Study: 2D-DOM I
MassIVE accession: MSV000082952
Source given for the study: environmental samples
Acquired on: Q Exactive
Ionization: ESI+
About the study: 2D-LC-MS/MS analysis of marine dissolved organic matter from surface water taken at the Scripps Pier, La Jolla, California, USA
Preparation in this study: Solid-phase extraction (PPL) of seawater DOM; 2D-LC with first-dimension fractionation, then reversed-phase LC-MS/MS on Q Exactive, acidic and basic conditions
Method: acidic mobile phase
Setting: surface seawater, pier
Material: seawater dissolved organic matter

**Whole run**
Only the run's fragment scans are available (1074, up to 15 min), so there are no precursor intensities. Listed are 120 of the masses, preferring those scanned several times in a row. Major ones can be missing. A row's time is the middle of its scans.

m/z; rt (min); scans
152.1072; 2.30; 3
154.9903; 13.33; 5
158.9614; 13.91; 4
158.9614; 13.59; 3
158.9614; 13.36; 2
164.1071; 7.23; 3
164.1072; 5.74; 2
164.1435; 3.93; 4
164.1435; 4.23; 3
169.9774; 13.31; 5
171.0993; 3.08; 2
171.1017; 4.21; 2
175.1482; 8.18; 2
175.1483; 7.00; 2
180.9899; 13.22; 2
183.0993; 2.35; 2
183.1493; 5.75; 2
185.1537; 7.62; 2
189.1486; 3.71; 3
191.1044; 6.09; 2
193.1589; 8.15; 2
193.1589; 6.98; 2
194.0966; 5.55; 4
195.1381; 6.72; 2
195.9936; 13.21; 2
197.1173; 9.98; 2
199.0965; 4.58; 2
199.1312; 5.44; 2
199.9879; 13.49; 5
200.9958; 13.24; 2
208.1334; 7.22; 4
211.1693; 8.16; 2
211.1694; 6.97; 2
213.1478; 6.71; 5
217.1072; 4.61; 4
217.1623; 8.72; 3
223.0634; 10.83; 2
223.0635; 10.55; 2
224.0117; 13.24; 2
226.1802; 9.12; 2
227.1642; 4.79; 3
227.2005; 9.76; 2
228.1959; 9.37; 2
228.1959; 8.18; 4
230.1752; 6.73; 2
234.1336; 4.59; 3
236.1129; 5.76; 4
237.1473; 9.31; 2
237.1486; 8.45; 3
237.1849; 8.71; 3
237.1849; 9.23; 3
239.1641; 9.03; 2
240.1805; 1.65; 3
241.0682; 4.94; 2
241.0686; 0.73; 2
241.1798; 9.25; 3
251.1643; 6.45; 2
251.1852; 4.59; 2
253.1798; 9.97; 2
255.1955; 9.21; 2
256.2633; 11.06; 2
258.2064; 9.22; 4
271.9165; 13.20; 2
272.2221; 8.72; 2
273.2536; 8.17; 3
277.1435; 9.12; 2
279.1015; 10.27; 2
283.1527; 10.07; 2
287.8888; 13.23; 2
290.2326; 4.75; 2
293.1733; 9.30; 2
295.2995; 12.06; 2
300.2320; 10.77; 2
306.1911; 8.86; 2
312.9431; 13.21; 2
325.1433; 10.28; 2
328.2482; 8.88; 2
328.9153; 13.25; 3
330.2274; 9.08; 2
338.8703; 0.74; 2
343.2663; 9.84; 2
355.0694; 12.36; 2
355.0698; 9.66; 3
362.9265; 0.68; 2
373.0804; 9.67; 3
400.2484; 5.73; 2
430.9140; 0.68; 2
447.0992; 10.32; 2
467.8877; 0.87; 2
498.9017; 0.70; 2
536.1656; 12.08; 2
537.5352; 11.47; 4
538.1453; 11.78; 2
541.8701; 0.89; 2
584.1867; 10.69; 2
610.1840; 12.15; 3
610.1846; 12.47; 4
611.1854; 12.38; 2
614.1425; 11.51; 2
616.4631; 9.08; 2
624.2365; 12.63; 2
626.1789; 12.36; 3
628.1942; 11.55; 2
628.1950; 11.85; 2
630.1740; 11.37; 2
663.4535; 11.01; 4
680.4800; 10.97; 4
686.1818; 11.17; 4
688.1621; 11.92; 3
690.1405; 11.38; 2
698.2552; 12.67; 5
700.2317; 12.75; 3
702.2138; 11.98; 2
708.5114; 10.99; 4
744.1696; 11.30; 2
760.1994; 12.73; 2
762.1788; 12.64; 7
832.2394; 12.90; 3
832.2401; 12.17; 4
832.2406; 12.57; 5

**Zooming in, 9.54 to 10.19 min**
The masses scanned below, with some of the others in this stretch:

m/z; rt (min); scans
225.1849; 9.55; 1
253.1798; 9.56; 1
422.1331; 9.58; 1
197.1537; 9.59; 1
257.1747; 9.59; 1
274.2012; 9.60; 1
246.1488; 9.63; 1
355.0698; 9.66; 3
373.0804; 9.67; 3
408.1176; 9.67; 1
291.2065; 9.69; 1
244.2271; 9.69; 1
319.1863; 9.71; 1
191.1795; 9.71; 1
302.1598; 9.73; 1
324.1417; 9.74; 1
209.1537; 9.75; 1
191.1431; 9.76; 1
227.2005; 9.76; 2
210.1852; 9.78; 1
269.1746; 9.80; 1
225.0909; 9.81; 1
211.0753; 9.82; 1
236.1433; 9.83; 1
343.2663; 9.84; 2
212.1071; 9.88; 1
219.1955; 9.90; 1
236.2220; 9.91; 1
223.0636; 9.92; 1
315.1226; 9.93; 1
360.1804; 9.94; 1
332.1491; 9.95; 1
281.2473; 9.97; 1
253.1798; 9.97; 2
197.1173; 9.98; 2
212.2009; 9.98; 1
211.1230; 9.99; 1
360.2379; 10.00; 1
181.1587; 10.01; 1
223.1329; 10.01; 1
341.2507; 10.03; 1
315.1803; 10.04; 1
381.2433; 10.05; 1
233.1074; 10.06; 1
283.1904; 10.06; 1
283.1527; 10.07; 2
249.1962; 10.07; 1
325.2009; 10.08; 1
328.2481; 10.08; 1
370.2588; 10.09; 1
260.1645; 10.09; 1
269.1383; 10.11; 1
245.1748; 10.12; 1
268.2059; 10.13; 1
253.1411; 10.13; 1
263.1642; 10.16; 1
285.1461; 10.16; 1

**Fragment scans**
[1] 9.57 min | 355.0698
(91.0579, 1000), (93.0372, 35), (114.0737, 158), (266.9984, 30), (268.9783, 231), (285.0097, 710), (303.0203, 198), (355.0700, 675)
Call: Likely siloxane background ion. A better scan would help confirm this.

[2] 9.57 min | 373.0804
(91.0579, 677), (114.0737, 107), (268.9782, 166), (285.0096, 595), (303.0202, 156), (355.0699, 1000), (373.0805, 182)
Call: Likely siloxane background ion.

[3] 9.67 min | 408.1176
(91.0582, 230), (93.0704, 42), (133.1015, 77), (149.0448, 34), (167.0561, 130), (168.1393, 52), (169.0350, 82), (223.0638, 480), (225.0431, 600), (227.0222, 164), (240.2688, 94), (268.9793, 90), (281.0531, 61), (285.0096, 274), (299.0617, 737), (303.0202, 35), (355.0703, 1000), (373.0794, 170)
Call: Likely siloxane background ion.

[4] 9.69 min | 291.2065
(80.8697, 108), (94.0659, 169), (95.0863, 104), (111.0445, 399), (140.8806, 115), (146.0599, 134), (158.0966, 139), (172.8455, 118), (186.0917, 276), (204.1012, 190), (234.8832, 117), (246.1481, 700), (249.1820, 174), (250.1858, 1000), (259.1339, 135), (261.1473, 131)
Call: Losses from the precursor: C2H7N to 246.1481. Low-mass fragments fit 158.0966 C11H12N+, 111.0445 C6H7O2+, 95.0863 C7H11+.

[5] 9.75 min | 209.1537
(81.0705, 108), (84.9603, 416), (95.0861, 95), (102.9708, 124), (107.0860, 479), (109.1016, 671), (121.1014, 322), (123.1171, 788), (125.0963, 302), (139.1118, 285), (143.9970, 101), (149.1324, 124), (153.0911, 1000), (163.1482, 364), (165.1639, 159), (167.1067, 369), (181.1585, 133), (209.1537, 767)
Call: Ion formula C13H21O2+; adduct and structure open.

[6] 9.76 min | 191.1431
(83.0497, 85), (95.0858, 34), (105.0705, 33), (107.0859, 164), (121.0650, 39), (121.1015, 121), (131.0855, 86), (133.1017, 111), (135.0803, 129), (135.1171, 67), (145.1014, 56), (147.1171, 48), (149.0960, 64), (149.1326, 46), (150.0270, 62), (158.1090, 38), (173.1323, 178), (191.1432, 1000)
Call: Ion formula C13H19O+; adduct and structure open.

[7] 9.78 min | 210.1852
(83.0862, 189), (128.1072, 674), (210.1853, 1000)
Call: C13H24NO+; most likely C13H23NO as [M+H]+. No structure assigned.
Ranked candidates for C13H23NO [M+H]+: N,N-dicyclohexylformamide, O=CN(C1CCCCC1)C1CCCCC1, p=0.40 | N-cyclohexylcyclohexanecarboxamide, O=C(NC1CCCCC1)C1CCCCC1, p=0.07 | something else, p=0.53

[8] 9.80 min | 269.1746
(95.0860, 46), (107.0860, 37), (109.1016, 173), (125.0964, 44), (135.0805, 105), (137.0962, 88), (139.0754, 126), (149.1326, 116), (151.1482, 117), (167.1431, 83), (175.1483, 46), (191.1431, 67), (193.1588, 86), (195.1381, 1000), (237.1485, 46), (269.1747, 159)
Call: C15H25O4+; most likely C15H24O4 as [M+H]+. No structure assigned.

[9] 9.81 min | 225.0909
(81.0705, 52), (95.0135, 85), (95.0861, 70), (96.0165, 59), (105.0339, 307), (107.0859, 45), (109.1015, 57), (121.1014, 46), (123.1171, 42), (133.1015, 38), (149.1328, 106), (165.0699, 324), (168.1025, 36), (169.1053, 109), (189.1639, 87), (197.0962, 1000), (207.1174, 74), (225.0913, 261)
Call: [M+H-H2O]+ of C15H14O3; best candidate, uncertain: methyl 2-hydroxy-2,2-diphenylacetate, COC(=O)C(O)(c1ccccc1)c1ccccc1.
Ranked candidates for C15H14O3 [M+H-H2O]+: methyl 2-hydroxy-2,2-diphenylacetate, COC(=O)C(O)(c1ccccc1)c1ccccc1, p=0.62 | something else, p=0.38

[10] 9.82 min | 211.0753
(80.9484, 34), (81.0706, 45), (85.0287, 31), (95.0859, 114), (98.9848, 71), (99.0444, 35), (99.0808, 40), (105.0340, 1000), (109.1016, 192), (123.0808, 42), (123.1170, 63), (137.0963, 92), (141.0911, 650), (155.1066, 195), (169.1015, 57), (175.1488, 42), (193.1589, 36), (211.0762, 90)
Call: C14H11O2+; most likely C14H10O2 as [M+H]+. No structure assigned.

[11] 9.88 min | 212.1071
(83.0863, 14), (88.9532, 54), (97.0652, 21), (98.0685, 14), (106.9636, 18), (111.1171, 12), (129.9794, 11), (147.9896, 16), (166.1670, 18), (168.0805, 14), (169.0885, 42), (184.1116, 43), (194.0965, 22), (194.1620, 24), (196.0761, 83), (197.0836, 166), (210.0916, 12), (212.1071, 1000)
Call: Ion formula C14H14NO+; adduct and structure open.

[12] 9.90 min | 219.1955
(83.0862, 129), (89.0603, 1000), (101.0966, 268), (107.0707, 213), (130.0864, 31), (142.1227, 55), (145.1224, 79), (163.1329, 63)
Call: Ion formula C12H27O3+; adduct and structure open. Class: Organooxygen compounds.

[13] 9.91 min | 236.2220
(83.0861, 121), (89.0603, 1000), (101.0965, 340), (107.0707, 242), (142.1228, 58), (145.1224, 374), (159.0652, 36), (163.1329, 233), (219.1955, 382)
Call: Likely 1-[2-(2-butoxyethoxy)ethoxy]butane, CCCCOCCOCCOCCCC (C12H26O3, [M+NH4]+). Class: Organooxygen compounds.
Ranked candidates for C12H26O3 [M+NH4]+: 1-[2-(2-butoxyethoxy)ethoxy]butane, CCCCOCCOCCOCCCC, p=0.80 | something else, p=0.20

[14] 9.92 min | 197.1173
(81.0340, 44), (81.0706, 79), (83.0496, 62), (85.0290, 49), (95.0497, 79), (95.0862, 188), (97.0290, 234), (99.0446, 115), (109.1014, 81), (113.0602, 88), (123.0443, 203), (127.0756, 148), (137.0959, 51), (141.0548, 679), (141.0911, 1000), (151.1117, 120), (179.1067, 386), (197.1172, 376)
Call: Ion formula C11H17O3+; adduct and structure open.

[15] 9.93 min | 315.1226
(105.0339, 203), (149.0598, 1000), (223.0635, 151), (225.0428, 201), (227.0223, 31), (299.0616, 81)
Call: Likely Diethylene glycol dibenzoate, O=C(OCCOCCOC(=O)c1ccccc1)c1ccccc1 (C18H18O5, [M+H]+). A better scan would help confirm this.
Ranked candidates for C18H18O5 [M+H]+: Diethylene glycol dibenzoate, O=C(OCCOCCOC(=O)c1ccccc1)c1ccccc1, p=0.78 | something else, p=0.22

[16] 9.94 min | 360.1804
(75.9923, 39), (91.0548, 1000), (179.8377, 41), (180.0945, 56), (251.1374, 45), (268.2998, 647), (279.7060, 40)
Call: Best ion formula, uncertain: C20H26NO5+. A better scan would help confirm this.

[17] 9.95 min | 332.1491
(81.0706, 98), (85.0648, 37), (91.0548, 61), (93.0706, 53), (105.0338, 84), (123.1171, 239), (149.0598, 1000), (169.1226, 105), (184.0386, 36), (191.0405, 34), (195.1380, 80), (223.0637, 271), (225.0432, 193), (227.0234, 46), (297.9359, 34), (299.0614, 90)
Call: Comes out with scan 15, and the two masses fit one molecule, C18H18O5, as [M+H]+ there and [M+NH4]+ here. Likely Diethylene glycol dibenzoate, O=C(OCCOCCOC(=O)c1ccccc1)c1ccccc1 (C18H18O5, [M+NH4]+).
Ranked candidates for C18H18O5 [M+NH4]+: Diethylene glycol dibenzoate, O=C(OCCOCCOC(=O)c1ccccc1)c1ccccc1, p=0.71 | something else, p=0.29

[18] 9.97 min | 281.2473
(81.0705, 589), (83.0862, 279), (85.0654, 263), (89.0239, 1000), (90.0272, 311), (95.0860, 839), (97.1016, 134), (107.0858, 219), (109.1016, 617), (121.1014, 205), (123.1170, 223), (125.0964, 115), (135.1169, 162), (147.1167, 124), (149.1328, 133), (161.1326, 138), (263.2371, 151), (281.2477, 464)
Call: Ion formula C18H33O2+; adduct and structure open. Class: Fatty Acyls.

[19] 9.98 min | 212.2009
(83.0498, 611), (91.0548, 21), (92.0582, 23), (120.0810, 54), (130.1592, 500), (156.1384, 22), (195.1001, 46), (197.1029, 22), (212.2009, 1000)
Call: C13H26NO+; most likely C13H25NO as [M+H]+. No structure assigned. Class: Fatty Acyls.
Ranked candidates for C13H25NO [M+H]+: CCCCCCCCNC(=O)C=C(C)C (in silico), p=0.19 | N,N-dibutyl-3-methylbut-2-enamide, CCCCN(CCCC)C(=O)C=C(C)C, p=0.03 | something else, p=0.78

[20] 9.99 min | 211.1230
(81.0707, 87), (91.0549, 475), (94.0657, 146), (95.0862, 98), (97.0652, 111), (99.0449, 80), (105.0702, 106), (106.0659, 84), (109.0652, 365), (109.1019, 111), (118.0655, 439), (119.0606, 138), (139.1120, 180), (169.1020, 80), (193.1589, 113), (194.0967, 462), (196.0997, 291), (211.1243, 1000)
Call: C14H15N2+; most likely C14H14N2 as [M+H]+. No structure assigned.

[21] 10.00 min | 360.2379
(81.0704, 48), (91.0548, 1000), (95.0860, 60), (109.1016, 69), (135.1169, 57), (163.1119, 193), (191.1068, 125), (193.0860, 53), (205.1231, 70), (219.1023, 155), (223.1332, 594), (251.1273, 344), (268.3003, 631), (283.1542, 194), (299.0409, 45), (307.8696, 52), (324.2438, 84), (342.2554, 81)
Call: Best ion formula, uncertain: C18H34NO6+. Another ion of the same compound would help confirm this.

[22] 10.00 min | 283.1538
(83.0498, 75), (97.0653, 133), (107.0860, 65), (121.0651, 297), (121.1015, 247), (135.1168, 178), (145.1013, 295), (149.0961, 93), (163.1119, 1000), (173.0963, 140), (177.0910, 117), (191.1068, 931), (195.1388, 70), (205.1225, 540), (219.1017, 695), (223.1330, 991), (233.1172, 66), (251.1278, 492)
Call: Ion formula C15H23O5+; adduct and structure open.

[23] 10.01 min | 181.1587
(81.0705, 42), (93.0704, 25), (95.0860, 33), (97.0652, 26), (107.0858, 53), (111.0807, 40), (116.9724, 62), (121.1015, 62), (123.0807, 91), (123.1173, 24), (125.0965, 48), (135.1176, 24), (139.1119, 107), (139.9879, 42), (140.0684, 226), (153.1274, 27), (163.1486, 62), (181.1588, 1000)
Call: Ion formula C12H21O+; adduct and structure open.

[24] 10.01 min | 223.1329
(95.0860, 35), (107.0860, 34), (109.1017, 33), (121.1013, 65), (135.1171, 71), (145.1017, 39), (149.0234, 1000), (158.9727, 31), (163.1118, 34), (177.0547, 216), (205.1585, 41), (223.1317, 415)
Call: C13H19O3+; most likely C13H18O3 as [M+H]+. No structure assigned. Much of the strong signal is not assigned to this ion.

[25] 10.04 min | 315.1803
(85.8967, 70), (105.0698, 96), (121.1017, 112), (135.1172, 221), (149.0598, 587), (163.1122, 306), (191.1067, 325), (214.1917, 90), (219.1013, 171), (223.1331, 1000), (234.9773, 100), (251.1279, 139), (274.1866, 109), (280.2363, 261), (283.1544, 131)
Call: C16H27O6+; most likely C16H26O6 as [M+H]+. No structure assigned.

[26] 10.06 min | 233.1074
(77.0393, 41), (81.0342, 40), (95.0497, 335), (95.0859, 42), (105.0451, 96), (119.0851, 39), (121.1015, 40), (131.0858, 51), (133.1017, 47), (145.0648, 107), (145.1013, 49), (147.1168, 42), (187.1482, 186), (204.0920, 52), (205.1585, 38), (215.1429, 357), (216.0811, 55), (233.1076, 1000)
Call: Ion formula C16H13N2+; adduct and structure open. A better scan would help confirm this.

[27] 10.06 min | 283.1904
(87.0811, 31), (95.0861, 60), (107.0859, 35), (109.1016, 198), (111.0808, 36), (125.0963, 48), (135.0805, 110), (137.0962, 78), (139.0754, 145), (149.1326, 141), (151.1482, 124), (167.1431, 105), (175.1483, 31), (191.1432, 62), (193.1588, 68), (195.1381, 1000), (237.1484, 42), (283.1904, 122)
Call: Ion formula C16H27O4+; adduct and structure open.

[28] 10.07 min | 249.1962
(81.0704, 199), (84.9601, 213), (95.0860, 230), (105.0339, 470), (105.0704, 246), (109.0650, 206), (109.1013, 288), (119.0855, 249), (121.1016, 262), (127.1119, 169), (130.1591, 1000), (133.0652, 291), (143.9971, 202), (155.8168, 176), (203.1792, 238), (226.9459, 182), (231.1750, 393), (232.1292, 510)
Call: Low-mass fragments fit 130.1591 C8H20N+, 121.1016 C9H13+, 119.0855 C9H11+, 109.1013 C8H13+, 105.0704 C8H9+.

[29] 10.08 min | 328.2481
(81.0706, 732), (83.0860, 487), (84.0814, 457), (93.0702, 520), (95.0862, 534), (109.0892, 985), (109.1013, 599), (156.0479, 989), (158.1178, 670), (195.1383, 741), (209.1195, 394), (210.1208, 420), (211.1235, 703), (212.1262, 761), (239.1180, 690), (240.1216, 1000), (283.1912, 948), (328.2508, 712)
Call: C18H34NO4+; most likely C18H33NO4 as [M+H]+. No structure assigned. A better scan would help confirm this.
Ranked candidates for C18H33NO4 [M+H]+: 10-nitrooleic acid, CCCCCCCCC(=CCCCCCCCC(=O)O)[N+](=O)[O-], p=0.08 | 9-nitrooctadecenoic acid, CCCCCCCCC=C(CCCCCCCC(=O)O)[N+](=O)[O-], p=0.05 | something else, p=0.87

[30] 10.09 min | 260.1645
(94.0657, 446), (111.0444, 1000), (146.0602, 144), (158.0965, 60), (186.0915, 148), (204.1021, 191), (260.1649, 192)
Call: Ion formula C16H22NO2+; adduct and structure open. Class: Benzene and substituted derivatives.

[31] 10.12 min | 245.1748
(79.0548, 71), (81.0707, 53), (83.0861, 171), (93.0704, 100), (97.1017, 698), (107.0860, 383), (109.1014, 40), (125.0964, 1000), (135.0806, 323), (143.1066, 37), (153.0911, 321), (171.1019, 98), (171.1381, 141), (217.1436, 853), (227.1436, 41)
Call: Diethyl azelate, C13H24O4, [M+H]+, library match (level 2). SMILES CCOC(=O)CCCCCCCC(=O)OCC. Belongs to Lipids and lipid-like molecules > Fatty Acyls.

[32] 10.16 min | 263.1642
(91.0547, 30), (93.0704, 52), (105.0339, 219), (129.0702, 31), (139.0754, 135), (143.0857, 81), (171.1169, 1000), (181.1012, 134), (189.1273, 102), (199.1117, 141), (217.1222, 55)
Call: Ion formula C16H23O3+; adduct and structure open.

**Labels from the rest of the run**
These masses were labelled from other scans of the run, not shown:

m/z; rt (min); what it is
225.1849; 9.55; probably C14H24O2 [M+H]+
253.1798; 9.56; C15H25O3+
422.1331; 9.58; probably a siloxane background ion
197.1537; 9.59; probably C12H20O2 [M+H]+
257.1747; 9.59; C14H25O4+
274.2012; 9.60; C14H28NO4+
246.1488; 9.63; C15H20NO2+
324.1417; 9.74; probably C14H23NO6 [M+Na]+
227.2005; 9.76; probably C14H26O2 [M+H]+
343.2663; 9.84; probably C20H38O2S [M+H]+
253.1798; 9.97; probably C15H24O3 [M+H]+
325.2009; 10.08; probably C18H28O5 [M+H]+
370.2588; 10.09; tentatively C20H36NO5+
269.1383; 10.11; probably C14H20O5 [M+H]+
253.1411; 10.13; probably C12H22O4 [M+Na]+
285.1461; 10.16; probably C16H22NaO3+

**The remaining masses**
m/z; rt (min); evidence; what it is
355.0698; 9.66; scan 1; probably a siloxane background ion
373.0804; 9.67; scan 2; probably a siloxane background ion
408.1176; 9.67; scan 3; probably a siloxane background ion
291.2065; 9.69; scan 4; unlabelled
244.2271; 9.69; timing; probably [M+NH4]+ of the molecule that gives 227.2005 (C14H26O2)
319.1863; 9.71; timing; probably [M+NH4]+ of the molecule that gives 324.1417 (C14H23NO6)
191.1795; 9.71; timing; probably [M+H-2H2O]+ of the molecule that gives 227.2005 (C14H26O2)
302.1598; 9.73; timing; probably [M+H]+ of the molecule that gives 324.1417 (C14H23NO6)
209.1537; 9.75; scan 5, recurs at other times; C13H21O2+ (perhaps background, or a peak's tail)
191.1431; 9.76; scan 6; C13H19O+
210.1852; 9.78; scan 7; probably C13H23NO [M+H]+
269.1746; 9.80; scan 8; probably C15H24O4 [M+H]+
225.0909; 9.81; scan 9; tentatively methyl 2-hydroxy-2,2-diphenylacetate, C15H14O3 [M+H-H2O]+
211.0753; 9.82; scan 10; probably C14H10O2 [M+H]+
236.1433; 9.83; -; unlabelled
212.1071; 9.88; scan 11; C14H14NO+
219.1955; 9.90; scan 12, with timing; probably [M+H]+ of the molecule that gives 236.2220 (likely 1-[2-(2-butoxyethoxy)ethoxy]butane), usually a lab contaminant
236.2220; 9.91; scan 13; likely 1-[2-(2-butoxyethoxy)ethoxy]butane, C12H26O3 [M+NH4]+, usually a lab contaminant
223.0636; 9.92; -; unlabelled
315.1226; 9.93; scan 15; likely Diethylene glycol dibenzoate, C18H18O5 [M+H]+, usually a lab contaminant
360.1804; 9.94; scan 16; tentatively C20H26NO5+
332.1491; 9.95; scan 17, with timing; probably [M+NH4]+ of the molecule that gives 315.1226 (likely Diethylene glycol dibenzoate), usually a lab contaminant
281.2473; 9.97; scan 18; C18H33O2+
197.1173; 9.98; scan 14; C11H17O3+
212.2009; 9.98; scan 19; probably C13H25NO [M+H]+
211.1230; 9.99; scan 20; probably C14H14N2 [M+H]+
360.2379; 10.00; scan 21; tentatively C18H34NO6+
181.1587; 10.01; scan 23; C12H21O+
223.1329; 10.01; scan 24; probably C13H18O3 [M+H]+ (the spectrum may be mixed)
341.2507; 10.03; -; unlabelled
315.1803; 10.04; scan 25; probably C16H26O6 [M+H]+
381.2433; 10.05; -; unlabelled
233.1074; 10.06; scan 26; probably C16H13N2+
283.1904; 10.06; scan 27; C16H27O4+
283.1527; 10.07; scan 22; C15H23O5+
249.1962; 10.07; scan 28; unlabelled
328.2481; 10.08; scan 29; probably C18H33NO4 [M+H]+
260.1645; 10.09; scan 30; C16H22NO2+
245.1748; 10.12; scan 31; putatively Diethyl azelate, C13H24O4 [M+H]+, usually a lab contaminant
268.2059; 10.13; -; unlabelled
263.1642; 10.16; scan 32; C16H23O3+

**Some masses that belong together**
- At 9.74 min, 3 masses probably come from one molecule, C14H23NO6: 324.1417 [M+Na]+, 302.1598 [M+H]+ and 319.1863 [M+NH4]+.
- At 9.76 min, 3 masses probably come from one molecule, C14H26O2: 227.2005 [M+H]+, 244.2271 [M+NH4]+ and 191.1795 [M+H-2H2O]+.
- At 9.91 min, 2 masses probably come from one molecule, likely 1-[2-(2-butoxyethoxy)ethoxy]butane (C12H26O3), usually a lab contaminant: 236.2220 [M+NH4]+ and 219.1955 [M+H]+.
- At 9.93 min, 2 masses probably come from one molecule, likely Diethylene glycol dibenzoate (C18H18O5), usually a lab contaminant: 315.1226 [M+H]+ and 332.1491 [M+NH4]+.